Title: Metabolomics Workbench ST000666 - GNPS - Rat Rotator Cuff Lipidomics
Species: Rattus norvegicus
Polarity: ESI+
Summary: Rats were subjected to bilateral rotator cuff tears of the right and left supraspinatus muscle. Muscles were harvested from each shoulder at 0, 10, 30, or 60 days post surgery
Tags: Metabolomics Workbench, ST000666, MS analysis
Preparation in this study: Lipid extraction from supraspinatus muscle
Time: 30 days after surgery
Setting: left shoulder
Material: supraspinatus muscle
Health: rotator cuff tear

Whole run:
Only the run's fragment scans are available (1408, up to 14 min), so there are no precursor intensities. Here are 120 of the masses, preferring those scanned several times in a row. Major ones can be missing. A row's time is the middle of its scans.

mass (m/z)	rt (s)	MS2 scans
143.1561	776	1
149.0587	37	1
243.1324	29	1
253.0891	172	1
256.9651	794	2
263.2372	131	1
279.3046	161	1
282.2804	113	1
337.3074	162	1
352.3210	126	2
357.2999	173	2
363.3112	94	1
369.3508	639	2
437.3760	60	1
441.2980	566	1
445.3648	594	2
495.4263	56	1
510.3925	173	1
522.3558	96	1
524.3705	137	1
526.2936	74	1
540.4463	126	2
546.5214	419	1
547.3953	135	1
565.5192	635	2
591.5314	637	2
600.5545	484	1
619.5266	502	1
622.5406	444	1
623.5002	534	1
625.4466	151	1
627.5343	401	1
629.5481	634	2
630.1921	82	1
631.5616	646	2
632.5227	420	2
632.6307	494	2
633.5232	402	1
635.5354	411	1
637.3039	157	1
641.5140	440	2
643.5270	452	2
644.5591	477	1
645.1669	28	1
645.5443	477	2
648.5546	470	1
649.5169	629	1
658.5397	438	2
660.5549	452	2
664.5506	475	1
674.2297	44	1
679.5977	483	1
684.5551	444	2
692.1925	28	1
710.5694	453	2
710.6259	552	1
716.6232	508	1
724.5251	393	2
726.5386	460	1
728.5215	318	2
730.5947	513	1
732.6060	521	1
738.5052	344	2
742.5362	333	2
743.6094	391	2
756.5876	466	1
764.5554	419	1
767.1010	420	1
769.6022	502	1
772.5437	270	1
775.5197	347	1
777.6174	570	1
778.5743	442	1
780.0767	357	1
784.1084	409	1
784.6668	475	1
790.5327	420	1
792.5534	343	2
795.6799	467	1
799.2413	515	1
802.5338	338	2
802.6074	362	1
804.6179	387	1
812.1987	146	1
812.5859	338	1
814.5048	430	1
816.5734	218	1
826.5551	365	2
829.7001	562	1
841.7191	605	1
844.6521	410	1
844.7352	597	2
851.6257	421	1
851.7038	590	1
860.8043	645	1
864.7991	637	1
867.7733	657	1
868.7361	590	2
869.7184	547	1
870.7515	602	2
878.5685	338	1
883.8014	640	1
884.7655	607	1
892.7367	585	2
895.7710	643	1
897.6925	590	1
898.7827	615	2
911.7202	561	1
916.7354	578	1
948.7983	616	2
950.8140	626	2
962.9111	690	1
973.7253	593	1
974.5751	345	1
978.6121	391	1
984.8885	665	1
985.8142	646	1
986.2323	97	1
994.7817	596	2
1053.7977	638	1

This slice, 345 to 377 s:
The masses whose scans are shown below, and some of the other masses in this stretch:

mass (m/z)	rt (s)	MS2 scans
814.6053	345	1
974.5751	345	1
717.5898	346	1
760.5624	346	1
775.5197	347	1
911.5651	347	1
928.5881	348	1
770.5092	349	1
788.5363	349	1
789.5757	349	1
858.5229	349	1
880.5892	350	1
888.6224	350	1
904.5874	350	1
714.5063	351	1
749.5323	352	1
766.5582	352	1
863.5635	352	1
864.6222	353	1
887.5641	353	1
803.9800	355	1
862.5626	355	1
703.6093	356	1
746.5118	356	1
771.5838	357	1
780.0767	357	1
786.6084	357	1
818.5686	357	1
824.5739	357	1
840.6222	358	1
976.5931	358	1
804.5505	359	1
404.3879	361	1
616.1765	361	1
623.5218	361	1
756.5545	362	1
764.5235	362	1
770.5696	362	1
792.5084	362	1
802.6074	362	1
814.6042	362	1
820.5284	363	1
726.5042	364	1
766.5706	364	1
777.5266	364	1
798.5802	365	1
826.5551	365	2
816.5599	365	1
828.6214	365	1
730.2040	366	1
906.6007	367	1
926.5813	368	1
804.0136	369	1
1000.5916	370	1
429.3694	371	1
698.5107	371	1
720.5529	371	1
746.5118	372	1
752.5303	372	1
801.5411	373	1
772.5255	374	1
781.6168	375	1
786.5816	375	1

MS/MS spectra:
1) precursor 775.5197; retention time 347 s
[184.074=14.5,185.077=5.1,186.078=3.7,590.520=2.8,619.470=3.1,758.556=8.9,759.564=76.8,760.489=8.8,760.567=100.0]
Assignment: Best ion formula, uncertain: C45H76O8P+. Another ion of the same compound would help confirm this. Much of the strong signal is not assigned to this ion.

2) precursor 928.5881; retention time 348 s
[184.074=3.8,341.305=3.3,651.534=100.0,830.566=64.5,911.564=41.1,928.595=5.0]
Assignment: Composition C49H87NO13P+; not identified further. Class: Glycerophospholipids.
Peak formulas, by exact mass: 911.564 C49H84O13P+ (loss of NH3); 928.595 C49H87NO13P+ precursor

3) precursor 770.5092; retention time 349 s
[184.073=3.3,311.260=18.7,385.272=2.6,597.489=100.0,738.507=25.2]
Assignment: Best ion formula, uncertain: C45H73NO7P+. A better scan would help confirm this.
Peak formulas, by exact mass: 311.260 C19H35O3+

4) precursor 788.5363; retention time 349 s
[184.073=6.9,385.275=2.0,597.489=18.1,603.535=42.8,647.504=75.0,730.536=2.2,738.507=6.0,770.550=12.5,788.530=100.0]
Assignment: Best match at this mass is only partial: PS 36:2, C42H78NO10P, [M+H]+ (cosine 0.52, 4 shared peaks).

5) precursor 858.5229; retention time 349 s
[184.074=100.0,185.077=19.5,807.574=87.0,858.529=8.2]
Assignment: A weak lead: PC 40:10;O2, C48H76NO10P, [M+H]+.

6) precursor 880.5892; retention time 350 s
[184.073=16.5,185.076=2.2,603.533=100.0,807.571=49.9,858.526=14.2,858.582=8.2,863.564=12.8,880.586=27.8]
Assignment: Composition C45H87NO13P+; not identified further. Class: Glycerophospholipids.
Peak formulas, by exact mass: 184.073 C5H15NO4P+; 603.533 C39H71O4+; 863.564 C45H84O13P+ (loss of NH3); 880.586 C45H87NO13P+ precursor

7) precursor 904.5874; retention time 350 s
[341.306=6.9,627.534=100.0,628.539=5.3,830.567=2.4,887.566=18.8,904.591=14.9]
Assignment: PI 38:4, C47H83O13P, [M+NH4]+; phosphatidylinositol by its class-specific fragments.
Peak formulas, by exact mass: 341.306 C21H41O3+; 627.534 C41H71O4+; 887.566 C47H84O13P+ (loss of NH3); 904.591 C47H87NO13P+ precursor

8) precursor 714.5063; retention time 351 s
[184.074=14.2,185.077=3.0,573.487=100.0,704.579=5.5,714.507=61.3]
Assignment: Best ion formula, uncertain: C39H73NO8P+.
Peak formulas, by exact mass: 184.074 C5H15NO4P+; 573.487 C37H65O4+ (loss of C2H8NO4P); 714.507 C39H73NO8P+ precursor

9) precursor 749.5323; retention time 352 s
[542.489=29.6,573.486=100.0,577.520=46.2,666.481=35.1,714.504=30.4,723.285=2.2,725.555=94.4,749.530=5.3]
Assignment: Ion C40H78O10P+, likely [M+H]+ of C40H77O10P; structure open. Class: Glycerophospholipids.
Peak formulas, by exact mass: 573.486 C37H65O4+; 577.520 C37H69O4+ (loss of C3H9O6P); 749.530 C40H78O10P+ precursor

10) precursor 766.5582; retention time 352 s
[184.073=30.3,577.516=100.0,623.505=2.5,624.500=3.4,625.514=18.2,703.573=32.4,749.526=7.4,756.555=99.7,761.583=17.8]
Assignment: Elutes with scan 9, and the two masses fit one molecule, C40H77O10P, as [M+H]+ there and [M+NH4]+ here. So this ion is probably C40H81NO10P+.

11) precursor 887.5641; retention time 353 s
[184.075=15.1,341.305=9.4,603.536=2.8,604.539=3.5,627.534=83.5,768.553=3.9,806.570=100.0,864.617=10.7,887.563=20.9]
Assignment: Comes out with scan 7, and together they fit one molecule, C47H83O13P, as [M+NH4]+ there and [M+H]+ here. The ion is then C47H84O13P+.

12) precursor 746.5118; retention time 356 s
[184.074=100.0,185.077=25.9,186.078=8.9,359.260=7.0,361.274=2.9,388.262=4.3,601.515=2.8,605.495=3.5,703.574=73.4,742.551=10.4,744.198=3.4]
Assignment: Best ion formula, uncertain: C43H73NO7P+. A better scan would help confirm this.

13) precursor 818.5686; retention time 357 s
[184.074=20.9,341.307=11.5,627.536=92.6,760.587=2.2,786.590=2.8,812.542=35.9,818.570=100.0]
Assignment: Ion C47H81NO8P+, likely [M+H]+ of C47H80NO8P; structure open. A better scan would help confirm this.
Peak formulas, by exact mass: 184.074 C5H15NO4P+; 341.307 C21H41O3+; 627.536 C41H71O4+ (loss of C6H10NO4P); 818.570 C47H81NO8P+ precursor

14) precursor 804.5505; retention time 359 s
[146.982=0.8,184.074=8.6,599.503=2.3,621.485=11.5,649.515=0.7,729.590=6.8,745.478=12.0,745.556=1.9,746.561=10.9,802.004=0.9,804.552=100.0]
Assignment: Likely the lipid PC 38:7 (C46H78NO8P, [M+H]+).
Peak formulas, by exact mass: 184.074 C5H15NO4P+; 599.503 C39H67O4+; 745.478 C43H70O8P+ (loss of C3H9N); 745.556 C45H78O6P+ (loss of CHNO2); 804.552 C46H79NO8P+ precursor

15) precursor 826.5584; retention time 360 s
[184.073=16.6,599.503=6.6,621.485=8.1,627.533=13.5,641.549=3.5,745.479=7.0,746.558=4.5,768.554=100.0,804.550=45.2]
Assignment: Ion C45H81NO10P+, likely [M+H]+ of C45H80NO10P; structure open. Class: Glycerophospholipids.
Peak formulas, by exact mass: 184.073 C5H15NO4P+; 599.503 C39H67O4+; 621.485 C34H70O7P+; 627.533 C41H71O4+ (loss of C4H10NO6P); 745.479 C43H70O8P+; 768.554 C43H79NO8P+ (loss of C2H2O2)

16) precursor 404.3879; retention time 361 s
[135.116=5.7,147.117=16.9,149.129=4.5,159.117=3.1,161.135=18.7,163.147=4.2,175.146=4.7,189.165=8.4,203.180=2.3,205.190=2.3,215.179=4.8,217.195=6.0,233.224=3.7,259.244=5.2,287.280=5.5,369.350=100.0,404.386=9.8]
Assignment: Composition C27H50NO+; not identified further. Class: Steroids and steroid derivatives.
Peak formulas, by exact mass: 135.116 C10H15+; 147.117 C11H15+; 189.165 C14H21+; 215.179 C16H23+; 217.195 C16H25+ (loss of C11H25NO); 259.244 C19H31+ (loss of C8H19NO); 369.350 C27H45+ (loss of H2O + NH3); 404.386 C27H50NO+ precursor

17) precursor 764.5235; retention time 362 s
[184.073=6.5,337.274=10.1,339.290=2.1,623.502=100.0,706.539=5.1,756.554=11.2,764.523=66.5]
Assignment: Composition C43H75NO8P+; not identified further.

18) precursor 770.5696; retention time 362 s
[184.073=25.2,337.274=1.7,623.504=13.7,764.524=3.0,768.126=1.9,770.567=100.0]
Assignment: Best ion formula, uncertain: C43H81NO8P+. Class: Glycerophospholipids.
Peak formulas, by exact mass: 184.073 C5H15NO4P+; 337.274 C21H37O3+; 770.567 C43H81NO8P+ precursor

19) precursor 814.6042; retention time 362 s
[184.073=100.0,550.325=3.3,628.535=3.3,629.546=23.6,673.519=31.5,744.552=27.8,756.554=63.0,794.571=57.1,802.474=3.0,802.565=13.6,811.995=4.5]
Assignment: Best ion formula, uncertain: C44H85N3O8P+. Another ion of the same compound would help confirm this.
Peak formulas, by exact mass: 673.519 C38H74O7P+ (loss of C6H11N3O); 744.552 C41H79NO8P+ (loss of C3H6N2); 756.554 C42H79NO8P+ (loss of C2H6N2)

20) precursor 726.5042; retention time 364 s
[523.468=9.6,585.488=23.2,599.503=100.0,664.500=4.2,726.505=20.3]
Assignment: Best ion formula, uncertain: C40H73NO8P+. Class: Glycerophospholipids.
Peak formulas, by exact mass: 585.488 C38H65O4+ (loss of C2H8NO4P); 599.503 C39H67O4+ (loss of CH6NO4P); 726.505 C40H73NO8P+ precursor

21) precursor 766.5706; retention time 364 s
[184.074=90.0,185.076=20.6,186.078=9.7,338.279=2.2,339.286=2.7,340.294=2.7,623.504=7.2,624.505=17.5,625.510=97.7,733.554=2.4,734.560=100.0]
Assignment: Level 3: PC O-36:5 | C44H80NO7P | [M+H]+.
Peak formulas, by exact mass: 184.074 C5H15NO4P+

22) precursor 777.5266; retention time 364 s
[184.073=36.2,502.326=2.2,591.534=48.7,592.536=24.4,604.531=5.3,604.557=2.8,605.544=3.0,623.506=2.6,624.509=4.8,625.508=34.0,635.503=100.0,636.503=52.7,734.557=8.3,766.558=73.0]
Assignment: Best ion formula, uncertain: C44H75NO8P+. The selected precursor is its M+1 isotope peak.

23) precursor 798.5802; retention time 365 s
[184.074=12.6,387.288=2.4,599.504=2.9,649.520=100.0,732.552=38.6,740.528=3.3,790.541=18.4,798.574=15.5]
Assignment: Best ion formula, uncertain: C44H82N2O8P+. The selected precursor is its M+1 isotope peak.

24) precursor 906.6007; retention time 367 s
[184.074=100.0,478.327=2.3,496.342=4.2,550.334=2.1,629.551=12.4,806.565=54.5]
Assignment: Best ion formula, uncertain: C47H89NO13P+. Another ion of the same compound would help confirm this.
Peak formulas, by exact mass: 184.074 C5H15NO4P+; 629.551 C41H73O4+

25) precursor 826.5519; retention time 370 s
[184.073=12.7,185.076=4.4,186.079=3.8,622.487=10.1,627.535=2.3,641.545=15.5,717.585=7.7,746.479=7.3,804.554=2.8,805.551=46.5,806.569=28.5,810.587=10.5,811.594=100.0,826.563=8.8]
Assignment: Best ion formula, uncertain: C45H81NO10P+. A better scan would help confirm this. Much of the strong signal is not assigned to this ion.

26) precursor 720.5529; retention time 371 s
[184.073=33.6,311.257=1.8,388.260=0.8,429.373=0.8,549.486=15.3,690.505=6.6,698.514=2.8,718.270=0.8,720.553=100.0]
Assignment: Fragments are those of a phosphatidylcholine. Mass fits PC 31:0, C39H78NO8P, as [M+H]+.
Peak formulas, by exact mass: 184.073 C5H15NO4P+; 311.257 C19H35O3+; 549.486 C35H65O4+; 690.505 C37H73NO8P+ (loss of C2H6); 720.553 C39H79NO8P+ precursor

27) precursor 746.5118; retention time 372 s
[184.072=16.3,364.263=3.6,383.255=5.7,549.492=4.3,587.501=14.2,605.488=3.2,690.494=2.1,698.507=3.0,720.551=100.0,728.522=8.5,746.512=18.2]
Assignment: Best ion formula, uncertain: C43H73NO7P+. Much of the strong signal is not assigned to this ion.

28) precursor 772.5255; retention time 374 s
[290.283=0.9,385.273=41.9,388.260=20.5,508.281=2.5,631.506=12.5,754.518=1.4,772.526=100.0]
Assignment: Likely the lipid PE O-40:9 (C45H74NO7P, [M+H]+).
Peak formulas, by exact mass: 388.260 C20H39NO4P+; 508.281 C27H43NO6P+; 772.526 C45H75NO7P+ precursor

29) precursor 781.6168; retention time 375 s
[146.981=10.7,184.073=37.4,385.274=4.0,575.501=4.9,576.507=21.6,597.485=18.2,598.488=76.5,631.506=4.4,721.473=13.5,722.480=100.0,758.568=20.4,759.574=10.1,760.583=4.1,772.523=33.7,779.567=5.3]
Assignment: Composition C45H86N2O6P+; not identified further.

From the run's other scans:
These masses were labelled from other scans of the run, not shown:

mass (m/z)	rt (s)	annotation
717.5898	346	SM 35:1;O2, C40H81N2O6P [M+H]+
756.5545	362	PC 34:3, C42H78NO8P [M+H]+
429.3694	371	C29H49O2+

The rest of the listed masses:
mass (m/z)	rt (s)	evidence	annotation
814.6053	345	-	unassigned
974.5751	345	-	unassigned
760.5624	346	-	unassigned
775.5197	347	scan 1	tentatively C45H76O8P+ (the spectrum may be mixed)
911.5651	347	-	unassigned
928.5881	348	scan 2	C49H87NO13P+
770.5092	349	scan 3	tentatively C45H73NO7P+
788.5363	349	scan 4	unassigned
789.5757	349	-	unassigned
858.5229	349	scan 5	tentatively PC 40:10;O2, C48H76NO10P [M+H]+
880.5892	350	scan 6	C45H87NO13P+
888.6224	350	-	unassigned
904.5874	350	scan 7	PI 38:4, C47H83O13P [M+NH4]+
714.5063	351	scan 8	tentatively C39H73NO8P+
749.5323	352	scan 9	probably C40H77O10P [M+H]+
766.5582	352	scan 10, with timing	probably [M+NH4]+ of the molecule that gives 749.5323 (C40H77O10P)
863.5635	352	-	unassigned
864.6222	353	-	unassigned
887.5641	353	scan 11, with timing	probably [M+H]+ of the molecule that gives 904.5874 (PI 38:4)
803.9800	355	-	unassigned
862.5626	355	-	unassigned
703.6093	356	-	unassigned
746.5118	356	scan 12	tentatively C43H73NO7P+
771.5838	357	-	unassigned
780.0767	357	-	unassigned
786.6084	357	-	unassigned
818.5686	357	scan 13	probably C47H80NO8P [M+H]+
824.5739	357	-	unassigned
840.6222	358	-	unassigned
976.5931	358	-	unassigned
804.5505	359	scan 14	likely PC 38:7, C46H78NO8P [M+H]+
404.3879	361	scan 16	C27H50NO+
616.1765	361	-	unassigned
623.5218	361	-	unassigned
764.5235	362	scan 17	probably C43H75NO8P+
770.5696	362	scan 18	tentatively C43H81NO8P+
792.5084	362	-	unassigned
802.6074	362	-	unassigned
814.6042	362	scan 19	tentatively C44H85N3O8P+
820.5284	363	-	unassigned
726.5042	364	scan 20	tentatively C40H73NO8P+
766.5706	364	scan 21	PC O-36:5, C44H80NO7P [M+H]+
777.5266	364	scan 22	perhaps an isotope peak of C44H75NO8P+
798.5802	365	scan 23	perhaps an isotope peak of C44H82N2O8P+
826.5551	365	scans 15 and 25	probably C45H80NO10P [M+H]+
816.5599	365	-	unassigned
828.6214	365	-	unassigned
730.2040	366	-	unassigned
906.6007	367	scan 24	tentatively C47H89NO13P+
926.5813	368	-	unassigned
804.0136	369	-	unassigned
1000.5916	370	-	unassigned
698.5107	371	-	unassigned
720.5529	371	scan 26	PC 31:0, C39H78NO8P [M+H]+
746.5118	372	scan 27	tentatively C43H73NO7P+ (the spectrum may be mixed)
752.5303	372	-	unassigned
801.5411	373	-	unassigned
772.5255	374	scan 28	likely PE O-40:9, C45H74NO7P [M+H]+
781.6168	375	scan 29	probably C45H86N2O6P+
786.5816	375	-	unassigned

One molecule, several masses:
- At 350 s, 2 masses probably come from one molecule, PI 38:4 (C47H83O13P): 904.5874 [M+NH4]+ and 887.5641 [M+H]+.
- At 352 s, 2 masses probably come from one molecule, C40H77O10P: 749.5323 [M+H]+ and 766.5582 [M+NH4]+.